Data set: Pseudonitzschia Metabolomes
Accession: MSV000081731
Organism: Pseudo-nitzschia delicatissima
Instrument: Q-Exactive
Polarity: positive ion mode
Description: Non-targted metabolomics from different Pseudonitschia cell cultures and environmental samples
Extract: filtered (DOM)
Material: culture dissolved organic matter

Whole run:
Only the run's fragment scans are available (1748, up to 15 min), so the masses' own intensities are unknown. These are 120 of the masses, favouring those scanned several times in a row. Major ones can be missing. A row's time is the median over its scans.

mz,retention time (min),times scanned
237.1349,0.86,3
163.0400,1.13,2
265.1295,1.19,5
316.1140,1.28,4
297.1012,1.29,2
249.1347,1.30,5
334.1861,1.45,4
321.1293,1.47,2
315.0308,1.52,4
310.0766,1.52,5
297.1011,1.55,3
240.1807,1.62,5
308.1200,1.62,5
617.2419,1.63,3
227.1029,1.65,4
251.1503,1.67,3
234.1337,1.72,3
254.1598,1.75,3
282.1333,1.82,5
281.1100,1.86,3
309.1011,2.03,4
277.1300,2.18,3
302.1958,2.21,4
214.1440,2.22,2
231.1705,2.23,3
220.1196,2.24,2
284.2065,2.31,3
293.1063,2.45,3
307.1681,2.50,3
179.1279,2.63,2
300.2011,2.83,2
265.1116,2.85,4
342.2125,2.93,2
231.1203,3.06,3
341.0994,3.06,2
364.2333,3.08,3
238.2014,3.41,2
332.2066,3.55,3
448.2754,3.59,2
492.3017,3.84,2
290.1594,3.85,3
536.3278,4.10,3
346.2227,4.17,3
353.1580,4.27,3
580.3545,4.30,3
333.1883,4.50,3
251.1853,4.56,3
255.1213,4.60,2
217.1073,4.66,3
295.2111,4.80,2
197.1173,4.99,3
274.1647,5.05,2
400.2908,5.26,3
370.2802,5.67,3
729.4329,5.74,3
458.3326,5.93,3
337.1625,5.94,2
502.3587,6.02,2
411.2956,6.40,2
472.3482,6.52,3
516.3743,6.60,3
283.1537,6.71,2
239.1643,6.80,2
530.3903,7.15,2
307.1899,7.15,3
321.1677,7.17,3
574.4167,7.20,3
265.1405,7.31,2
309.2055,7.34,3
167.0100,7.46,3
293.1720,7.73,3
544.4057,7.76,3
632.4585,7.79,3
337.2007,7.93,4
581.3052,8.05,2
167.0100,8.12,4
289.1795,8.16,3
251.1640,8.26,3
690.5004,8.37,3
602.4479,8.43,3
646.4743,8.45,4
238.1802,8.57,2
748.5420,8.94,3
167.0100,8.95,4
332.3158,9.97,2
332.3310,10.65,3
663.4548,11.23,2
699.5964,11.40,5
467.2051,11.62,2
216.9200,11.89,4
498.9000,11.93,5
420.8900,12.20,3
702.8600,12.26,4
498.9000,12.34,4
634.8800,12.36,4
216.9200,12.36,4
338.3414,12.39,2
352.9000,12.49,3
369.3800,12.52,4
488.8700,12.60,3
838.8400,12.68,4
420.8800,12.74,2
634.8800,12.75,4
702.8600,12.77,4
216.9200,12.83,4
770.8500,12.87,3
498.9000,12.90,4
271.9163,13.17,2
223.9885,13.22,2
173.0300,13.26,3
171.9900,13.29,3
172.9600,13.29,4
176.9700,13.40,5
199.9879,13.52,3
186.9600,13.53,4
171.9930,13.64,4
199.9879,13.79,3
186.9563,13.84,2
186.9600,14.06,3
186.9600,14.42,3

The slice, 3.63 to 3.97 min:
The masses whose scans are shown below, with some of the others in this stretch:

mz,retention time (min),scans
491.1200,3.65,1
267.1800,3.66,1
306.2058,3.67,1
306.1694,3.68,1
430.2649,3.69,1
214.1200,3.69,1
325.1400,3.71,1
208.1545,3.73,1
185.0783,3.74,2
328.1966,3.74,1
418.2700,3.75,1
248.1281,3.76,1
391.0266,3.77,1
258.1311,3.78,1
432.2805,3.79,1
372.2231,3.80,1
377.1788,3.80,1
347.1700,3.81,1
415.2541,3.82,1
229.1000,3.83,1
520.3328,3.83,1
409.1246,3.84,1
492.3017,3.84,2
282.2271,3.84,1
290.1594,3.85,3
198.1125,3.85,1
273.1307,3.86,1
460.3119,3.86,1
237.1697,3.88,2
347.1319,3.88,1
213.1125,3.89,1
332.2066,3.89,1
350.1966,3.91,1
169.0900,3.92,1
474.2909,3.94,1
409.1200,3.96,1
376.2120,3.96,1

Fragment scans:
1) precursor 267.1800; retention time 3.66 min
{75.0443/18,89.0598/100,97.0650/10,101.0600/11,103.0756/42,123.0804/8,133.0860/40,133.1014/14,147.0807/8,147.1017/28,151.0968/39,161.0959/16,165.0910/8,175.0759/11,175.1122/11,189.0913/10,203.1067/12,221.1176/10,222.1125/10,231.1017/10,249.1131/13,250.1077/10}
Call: Likely formula C12H26O6 ([M+H]+, ion C12H27O6+). (p = 0.97). Class: Organooxygen compounds.
Annotated peaks:
  75.0443 = C3H7O2+
  89.0598 = C4H9O2+
  97.0650 = C6H9O+
  101.0600 = C5H9O2+
  103.0756 = C5H11O2+
  123.0804 = C8H11O+
  133.0860 = C6H13O3+
  133.1014 = C10H13+
  147.1017 = C7H15O3+
  151.0968 = C6H15O4+
  165.0910 = C10H13O2+

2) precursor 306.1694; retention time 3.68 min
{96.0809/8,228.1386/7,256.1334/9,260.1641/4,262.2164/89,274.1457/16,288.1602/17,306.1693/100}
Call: Likely formula C17H23NO4 ([M+H]+, ion C17H24NO4+).

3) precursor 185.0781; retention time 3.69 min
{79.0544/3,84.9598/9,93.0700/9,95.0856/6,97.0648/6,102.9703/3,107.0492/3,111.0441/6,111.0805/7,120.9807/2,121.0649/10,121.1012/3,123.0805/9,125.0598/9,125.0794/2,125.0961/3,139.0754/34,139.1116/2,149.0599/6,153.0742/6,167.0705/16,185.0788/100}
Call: By mass alone: 111.0441 C6H7O2+.

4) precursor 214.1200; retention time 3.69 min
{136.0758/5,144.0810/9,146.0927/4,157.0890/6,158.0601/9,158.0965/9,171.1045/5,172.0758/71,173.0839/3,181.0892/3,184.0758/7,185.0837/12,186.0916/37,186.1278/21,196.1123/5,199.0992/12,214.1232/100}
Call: Likely formula C14H15NO ([M+H]+, ion C14H16NO+). (p = 0.76).
Annotated peaks:
  136.0758 = C8H10NO+ (C6H6 lost)
  144.0810 = C10H10N+ (C4H6O lost)
  158.0601 = C10H8NO+ (C4H8 lost)
  158.0965 = C11H12N+ (C3H4O lost)
  172.0758 = C11H10NO+ (C3H6 lost)
  184.0758 = C12H10NO+ (C2H6 lost)
  185.0837 = C12H11NO+•
  186.0916 = C12H12NO+ (C2H4 lost)
  186.1278 = C13H16N+ (CO lost)
  196.1123 = C14H14N+ (H2O lost)
  199.0992 = C13H13NO+•
  214.1232 = C14H16NO+ precursor

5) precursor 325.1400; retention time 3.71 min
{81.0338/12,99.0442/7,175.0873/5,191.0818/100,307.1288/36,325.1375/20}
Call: Likely Quinoxalinedione + 2Methyl +, Cc1cc2[nH]c(=O)c(=O)n(CC(O)C(O)C(O)CO)c2cc1C (C15H20N2O6, [M+H]+). (p = 0.83). Class: Diazanaphthalenes.
Possible structures for C15H20N2O6 [M+H]+ (probability):
  0.83 Quinoxalinedione + 2Methyl +, Cc1cc2[nH]c(=O)c(=O)n(CC(O)C(O)C(O)CO)c2cc1C
  0.17 other
Annotated peaks:
  81.0338 = C5H5O+
  99.0442 = C5H7O2+
  175.0873 = C10H11N2O+
  191.0818 = C10H11N2O2+ from *n1c(=O)c(=O)[nH]c2cc(C)c(C)cc21
  307.1288 = C15H19N2O5+ (H2O lost)
  325.1375 = C15H21N2O6+ precursor

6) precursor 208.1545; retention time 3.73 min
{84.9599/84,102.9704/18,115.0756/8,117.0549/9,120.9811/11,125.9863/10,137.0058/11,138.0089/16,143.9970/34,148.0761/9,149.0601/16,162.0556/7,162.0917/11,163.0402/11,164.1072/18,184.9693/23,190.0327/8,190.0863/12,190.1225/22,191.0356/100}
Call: Ion formula probably C9H22NO4+. This spectrum alone may not be enough to confirm it. Much of the strong signal is not assigned to this ion.

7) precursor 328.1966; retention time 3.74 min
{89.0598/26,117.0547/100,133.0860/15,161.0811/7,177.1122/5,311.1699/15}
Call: Likely COC(=O)COCCOCCOCCOCCOCCO (C13H26O8, [M+NH4]+). (p = 0.73). Class: Carboxylic acids and derivatives.
Possible structures for C13H26O8 [M+NH4]+ (probability):
  0.73 COC(=O)COCCOCCOCCOCCOCCO
  0.27 other
Annotated peaks:
  89.0598 = C4H9O2+ from *CCOCCO
  117.0547 = C5H9O3+
  133.0860 = C6H13O3+ from *CCOCCOCCO
  161.0811 = C7H13O4+
  177.1122 = C8H17O4+ from *CCOCCOCCOCCO
  311.1699 = C13H27O8+ (NH3 lost)

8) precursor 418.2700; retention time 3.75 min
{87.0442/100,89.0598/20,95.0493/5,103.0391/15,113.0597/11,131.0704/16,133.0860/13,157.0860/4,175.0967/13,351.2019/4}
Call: By mass alone: 133.0860 C6H13O3+, 131.0704 C6H11O3+, 113.0597 C6H9O2+, 103.0391 C4H7O3+, 95.0493 C6H7O+, 89.0598 C4H9O2+, 87.0442 C4H7O2+. Commonly read as 89.0598 (polyethylene glycol unit), though other structures fit.

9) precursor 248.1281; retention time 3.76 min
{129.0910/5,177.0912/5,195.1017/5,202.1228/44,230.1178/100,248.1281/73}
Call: Likely formula C14H17NO3 ([M+H]+, ion C14H18NO3+). (p = 0.86).
Annotated peaks:
  129.0910 = C7H13O2+
  177.0912 = C11H13O2+ (C3H5NO lost)
  195.1017 = C11H15O3+ (C3H3N lost)
  202.1228 = C13H16NO+ (CH2O2 lost)
  230.1178 = C14H16NO2+ (H2O lost)
  248.1281 = C14H18NO3+ precursor

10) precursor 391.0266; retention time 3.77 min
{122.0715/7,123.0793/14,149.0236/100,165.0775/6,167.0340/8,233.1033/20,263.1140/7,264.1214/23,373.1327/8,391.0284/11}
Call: Candidate ion formulas, none certain: C9H13N4NaO10P+ 0.31. By mass alone: 122.0715 C6H8N3+.

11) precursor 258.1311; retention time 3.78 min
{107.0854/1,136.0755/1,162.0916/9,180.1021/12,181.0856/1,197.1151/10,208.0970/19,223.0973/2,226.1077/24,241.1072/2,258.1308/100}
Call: By mass alone: 107.0854 C8H11+.

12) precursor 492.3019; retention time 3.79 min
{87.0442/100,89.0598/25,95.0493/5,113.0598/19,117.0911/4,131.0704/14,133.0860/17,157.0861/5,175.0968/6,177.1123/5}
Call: Tentatively OCCOCCOCCOCCOCCOOCCOCCOCCOCCOCCO or a related isomer (C20H42O12, [M+NH4]+). (p = 0.52). Class: Organooxygen compounds.
Possible structures for C20H42O12 [M+NH4]+ (probability):
  0.20 OCCOCCOCCOCCOCCOOCCOCCOCCOCCOCCO
  0.80 other
Annotated peaks:
  87.0442 = C4H7O2+
  89.0598 = C4H9O2+
  95.0493 = C6H7O+
  113.0598 = C6H9O2+
  117.0911 = C6H13O2+
  131.0704 = C6H11O3+
  133.0860 = C6H13O3+
  157.0861 = C8H13O3+
  175.0968 = C8H15O4+
  177.1123 = C8H17O4+

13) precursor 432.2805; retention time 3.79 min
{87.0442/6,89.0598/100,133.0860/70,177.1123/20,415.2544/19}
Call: Likely Nonaethylene glycol, OCCOCCOCCOCCOCCOCCOCCOCCOCCO (C18H38O10, [M+NH4]+). (p = 0.88). Class: Organooxygen compounds.
Possible structures for C18H38O10 [M+NH4]+ (probability):
  0.88 Nonaethylene glycol, OCCOCCOCCOCCOCCOCCOCCOCCOCCO
  0.12 other
Annotated peaks:
  87.0442 = C4H7O2+
  89.0598 = C4H9O2+ from *CCOCCO
  133.0860 = C6H13O3+ from *CCOCCOCCO
  177.1123 = C8H17O4+ from *CCOCCOCCOCCO
  415.2544 = C18H39O10+ (NH3 lost)

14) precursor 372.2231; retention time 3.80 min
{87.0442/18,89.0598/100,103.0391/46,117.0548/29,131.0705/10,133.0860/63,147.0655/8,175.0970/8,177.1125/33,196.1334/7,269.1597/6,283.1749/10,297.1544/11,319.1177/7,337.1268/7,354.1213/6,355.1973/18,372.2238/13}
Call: Likely formula C15H30O9 ([M+NH4]+, ion C15H34NO9+). (p = 0.85).
Possible structures for C15H30O9 [M+NH4]+ (probability):
  0.14 O=C(O)CCOCCOCCOCCOCCOCCOCCO
  0.08 COC(=O)COCCOCCOCCOCCOCCOCCO
  0.05 O=COCCOCCOCCOCCOCCOCCOCCO (in silico)
  0.73 other
Annotated peaks:
  87.0442 = C4H7O2+
  89.0598 = C4H9O2+
  103.0391 = C4H7O3+
  117.0548 = C5H9O3+
  131.0705 = C6H11O3+
  133.0860 = C6H13O3+
  147.0655 = C6H11O4+
  175.0970 = C8H15O4+
  177.1125 = C8H17O4+
  196.1334 = C11H18NO2+
  269.1597 = C11H25O7+
  283.1749 = C12H27O7+ (C3H7NO2 lost)
  297.1544 = C12H25O8+ (C3H9NO lost)
  355.1973 = C15H31O9+ (NH3 lost)
  372.2238 = C15H34NO9+ precursor

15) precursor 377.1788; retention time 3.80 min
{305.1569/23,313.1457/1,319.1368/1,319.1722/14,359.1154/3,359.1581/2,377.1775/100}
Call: Elutes with scan 14, and the two masses fit one molecule, C15H30O9, as [M+NH4]+ there and [M+Na]+ here. The ion is then C15H30NaO9+.
Possible structures for C15H30O9 [M+Na]+ (probability):
  0.43 O=C(O)CCOCCOCCOCCOCCOCCOCCO
  0.57 other
Annotated peaks:
  305.1569 = C12H26NaO7+ (C3H4O2 lost)
  319.1368 = C12H24NaO8+ (C3H6O lost)
  319.1722 = C13H28NaO7+ (C2H2O2 lost)
  377.1775 = C15H30NaO9+ precursor

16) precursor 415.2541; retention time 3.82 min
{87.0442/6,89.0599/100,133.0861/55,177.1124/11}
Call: Elutes with scan 13, and together they fit one molecule, C18H38O10, as [M+NH4]+ there and [M+H]+ here. [M+H]+ of C18H38O10: Nonaethylene glycol, OCCOCCOCCOCCOCCOCCOCCOCCOCCO. (p = 0.92). Class: Organooxygen compounds.
Possible structures for C18H38O10 [M+H]+ (probability):
  0.92 Nonaethylene glycol, OCCOCCOCCOCCOCCOCCOCCOCCOCCO
  0.08 other
Annotated peaks:
  87.0442 = C4H7O2+
  89.0599 = C4H9O2+ from *CCOCCO
  133.0861 = C6H13O3+ from *CCOCCOCCO
  177.1124 = C8H17O4+ from *CCOCCOCCOCCO

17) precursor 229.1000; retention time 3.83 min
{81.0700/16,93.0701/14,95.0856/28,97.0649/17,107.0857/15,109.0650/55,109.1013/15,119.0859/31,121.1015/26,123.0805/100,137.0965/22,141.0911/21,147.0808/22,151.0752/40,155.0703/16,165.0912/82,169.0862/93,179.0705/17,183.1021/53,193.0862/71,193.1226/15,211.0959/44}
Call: Neutral losses: HCl to 193.1226. By mass alone: 141.0911 C8H13O2+, 137.0965 C9H13O+, 123.0805 C8H11O+, 121.1015 C9H13+, 119.0859 C9H11+, 109.1013 C8H13+, 109.0650 C7H9O+, 107.0857 C8H11+, 97.0649 C6H9O+, 95.0856 C7H11+, 93.0701 C7H9+, 81.0700 C6H9+.

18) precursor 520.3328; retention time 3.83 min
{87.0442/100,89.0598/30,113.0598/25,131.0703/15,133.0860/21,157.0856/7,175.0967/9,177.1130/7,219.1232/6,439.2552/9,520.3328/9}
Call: Likely undecaethylene glycol, OCCOCCOCCOCCOCCOCCOCCOCCOCCOCCOCCO (C22H46O12, [M+NH4]+). (p = 0.71). Class: Organooxygen compounds.
Possible structures for C22H46O12 [M+NH4]+ (probability):
  0.71 undecaethylene glycol, OCCOCCOCCOCCOCCOCCOCCOCCOCCOCCOCCO
  0.29 other
Annotated peaks:
  87.0442 = C4H7O2+
  89.0598 = C4H9O2+ from *CCOCCO
  113.0598 = C6H9O2+
  131.0703 = C6H11O3+
  133.0860 = C6H13O3+ from *CCOCCOCCO
  157.0856 = C8H13O3+
  175.0967 = C8H15O4+
  177.1130 = C8H17O4+ from *CCOCCOCCOCCO
  219.1232 = C10H19O5+
  439.2552 = C20H39O10+
  520.3328 = C22H50NO12+ precursor

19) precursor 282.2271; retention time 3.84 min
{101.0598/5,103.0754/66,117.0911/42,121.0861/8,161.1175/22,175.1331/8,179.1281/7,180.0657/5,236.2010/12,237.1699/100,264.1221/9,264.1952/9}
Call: Likely formula C13H28O5 ([M+NH4]+, ion C13H32NO5+). (p = 0.76).
Annotated peaks:
  101.0598 = C5H9O2+
  103.0754 = C5H11O2+
  117.0911 = C6H13O2+
  121.0861 = C5H13O3+
  179.1281 = C8H19O4+
  237.1699 = C11H25O5+ (C2H7N lost)

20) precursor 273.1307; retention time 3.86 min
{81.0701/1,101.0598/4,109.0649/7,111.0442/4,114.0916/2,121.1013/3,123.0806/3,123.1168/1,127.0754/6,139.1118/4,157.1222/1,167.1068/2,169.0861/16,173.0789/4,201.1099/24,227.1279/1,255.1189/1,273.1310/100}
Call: Likely formula C11H22O6 ([M+Na]+, ion C11H22NaO6+). (p = 0.74). Class: Carboxylic acids and derivatives.
Annotated peaks:
  81.0701 = C6H9+
  101.0598 = C5H9O2+
  109.0649 = C7H9O+
  111.0442 = C6H7O2+
  121.1013 = C9H13+
  123.0806 = C8H11O+
  123.1168 = C9H15+
  127.0754 = C7H11O2+
  139.1118 = C9H15O+
  157.1222 = C9H17O2+
  167.1068 = C10H15O2+
  169.0861 = C9H13O3+
  173.0789 = C6H14NaO4+
  201.1099 = C8H18NaO4+ (C3H4O2 lost)
  273.1310 = C11H22NaO6+ precursor

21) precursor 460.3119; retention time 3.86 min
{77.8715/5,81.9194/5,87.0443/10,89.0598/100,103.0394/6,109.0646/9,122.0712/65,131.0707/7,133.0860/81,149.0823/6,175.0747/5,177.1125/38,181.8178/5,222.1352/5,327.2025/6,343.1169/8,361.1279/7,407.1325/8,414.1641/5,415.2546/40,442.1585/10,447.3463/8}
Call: Tentatively PEG-10EO, CCOCCOCCOCCOCCOCCOCCOCCOCCOCCO (C20H42O10, [M+NH4]+). (p = 0.50). Class: Organooxygen compounds.
Possible structures for C20H42O10 [M+NH4]+ (probability):
  0.50 PEG-10EO, CCOCCOCCOCCOCCOCCOCCOCCOCCOCCO
  0.50 other
Annotated peaks:
  87.0443 = C4H7O2+
  89.0598 = C4H9O2+
  103.0394 = C4H7O3+
  109.0646 = C7H9O+
  131.0707 = C6H11O3+
  133.0860 = C6H13O3+
  175.0747 = C11H11O2+
  177.1125 = C8H17O4+
  327.2025 = C14H31O8+
  415.2546 = C18H39O10+ (C2H7N lost)

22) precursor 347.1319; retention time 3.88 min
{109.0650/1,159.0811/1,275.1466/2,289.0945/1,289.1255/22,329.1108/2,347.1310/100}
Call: Ion formula probably C13H24NaO9+. (p = 0.65).
Possible structures for C13H24O9 [M+Na]+ (probability):
  0.46 COC(=O)COCCOCCOCCOCCOCC(=O)O
  0.54 other
Annotated peaks:
  109.0650 = C7H9O+
  159.0811 = C11H11O+
  275.1466 = C11H24NaO6+ (C2O3 lost)
  289.1255 = C11H22NaO7+ (C2H2O2 lost)
  347.1310 = C13H24NaO9+ precursor

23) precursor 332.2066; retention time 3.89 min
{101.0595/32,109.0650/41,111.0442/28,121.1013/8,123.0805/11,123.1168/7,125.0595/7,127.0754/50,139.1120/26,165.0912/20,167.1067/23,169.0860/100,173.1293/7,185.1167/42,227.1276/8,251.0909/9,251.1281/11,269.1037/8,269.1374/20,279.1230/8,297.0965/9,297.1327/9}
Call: Candidate ion formulas, none certain: C16H30NO6+ 0.53. Under C16H30NO6+: fragment formulas: 251.1281 C14H19O4+, 227.1276 C12H19O4+, 185.1167 C10H17O3+, 169.0860 C9H13O3+, 167.1067 C10H15O2+, 165.0912 C10H13O2+, 139.1120 C9H15O+, 127.0754 C7H11O2+, 125.0595 C7H9O2+, 123.1168 C9H15+, 123.0805 C8H11O+, 121.1013 C9H13+, 111.0442 C6H7O2+, 109.0650 C7H9O+, 101.0595 C5H9O2+.

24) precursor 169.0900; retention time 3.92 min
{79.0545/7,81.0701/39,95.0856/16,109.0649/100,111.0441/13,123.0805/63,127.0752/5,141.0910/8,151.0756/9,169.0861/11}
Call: No annotation.

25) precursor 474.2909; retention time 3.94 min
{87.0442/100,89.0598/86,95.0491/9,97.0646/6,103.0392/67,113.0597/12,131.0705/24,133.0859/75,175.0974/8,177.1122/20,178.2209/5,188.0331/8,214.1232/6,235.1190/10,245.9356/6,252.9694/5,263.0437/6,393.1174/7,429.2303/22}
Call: Likely formula C20H40O11 ([M+NH4]+, ion C20H44NO11+). (p = 0.93).
Possible structures for C20H40O11 [M+NH4]+ (probability):
  0.11 CCOC(=O)COCCOCCOCCOCCOCCOCCOCCOCCO (in silico)
  0.04 COC(=O)CCOCCOCCOCCOCCOCCOCCOCCOCCO
  0.85 other
Annotated peaks:
  87.0442 = C4H7O2+
  89.0598 = C4H9O2+
  95.0491 = C6H7O+
  97.0646 = C6H9O+
  103.0392 = C4H7O3+
  113.0597 = C6H9O2+
  131.0705 = C6H11O3+
  133.0859 = C6H13O3+
  175.0974 = C8H15O4+
  177.1122 = C8H17O4+
  214.1232 = C14H16NO+

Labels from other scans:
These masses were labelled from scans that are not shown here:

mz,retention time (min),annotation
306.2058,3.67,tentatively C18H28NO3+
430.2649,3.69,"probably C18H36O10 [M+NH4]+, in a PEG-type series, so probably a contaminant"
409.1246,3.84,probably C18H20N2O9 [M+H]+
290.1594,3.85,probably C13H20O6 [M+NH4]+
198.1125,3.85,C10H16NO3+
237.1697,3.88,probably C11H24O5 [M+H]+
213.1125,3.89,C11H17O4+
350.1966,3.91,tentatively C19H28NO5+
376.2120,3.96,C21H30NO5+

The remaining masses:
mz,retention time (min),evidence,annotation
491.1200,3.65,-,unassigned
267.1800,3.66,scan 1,probably C12H26O6 [M+H]+
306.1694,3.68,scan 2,probably C17H23NO4 [M+H]+
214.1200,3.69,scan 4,probably C14H15NO [M+H]+
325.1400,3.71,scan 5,"likely Quinoxalinedione + 2Methyl +, C15H20N2O6 [M+H]+"
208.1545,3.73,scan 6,tentatively C9H22NO4+ (the spectrum may be mixed)
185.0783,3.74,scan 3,unassigned
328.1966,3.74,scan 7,"likely COC(=O)COCCOCCOCCOCCOCCO, C13H26O8 [M+NH4]+, usually a lab contaminant"
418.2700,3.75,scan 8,unassigned
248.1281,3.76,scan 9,probably C14H17NO3 [M+H]+
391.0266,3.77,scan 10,unassigned
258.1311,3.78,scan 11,unassigned
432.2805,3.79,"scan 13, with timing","probably [M+NH4]+ of the molecule that gives 415.2541 (Nonaethylene glycol), usually a lab contaminant"
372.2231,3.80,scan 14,"probably C15H30O9 [M+NH4]+, in a PEG-type series, so probably a contaminant"
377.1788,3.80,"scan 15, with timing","probably [M+Na]+ of the molecule that gives 372.2231 (C15H30O9), in a PEG-type series, so probably a contaminant"
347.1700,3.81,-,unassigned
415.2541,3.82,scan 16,"Nonaethylene glycol, C18H38O10 [M+H]+, usually a lab contaminant"
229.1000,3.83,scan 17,unassigned
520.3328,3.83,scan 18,"likely undecaethylene glycol, C22H46O12 [M+NH4]+, usually a lab contaminant"
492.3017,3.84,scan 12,"tentatively OCCOCCOCCOCCOCCOOCCOCCOCCOCCOCCO or an isomer, C20H42O12 [M+NH4]+, usually a lab contaminant"
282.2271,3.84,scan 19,probably C13H28O5 [M+NH4]+
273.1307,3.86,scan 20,probably C11H22O6 [M+Na]+
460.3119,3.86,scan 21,"tentatively PEG-10EO, C20H42O10 [M+NH4]+, usually a lab contaminant"
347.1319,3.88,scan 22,tentatively C13H24NaO9+
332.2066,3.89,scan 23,unassigned
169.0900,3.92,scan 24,unassigned
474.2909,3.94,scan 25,"probably C20H40O11 [M+NH4]+, in a PEG-type series, so probably a contaminant"
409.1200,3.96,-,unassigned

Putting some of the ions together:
- At 3.80 min, 2 masses probably come from one molecule, C15H30O9, in a PEG-type series, so probably a contaminant: 372.2231 [M+NH4]+ and 377.1788 [M+Na]+.
- At 3.82 min, 2 masses probably come from one molecule, Nonaethylene glycol (C18H38O10), usually a lab contaminant: 415.2541 [M+H]+ and 432.2805 [M+NH4]+.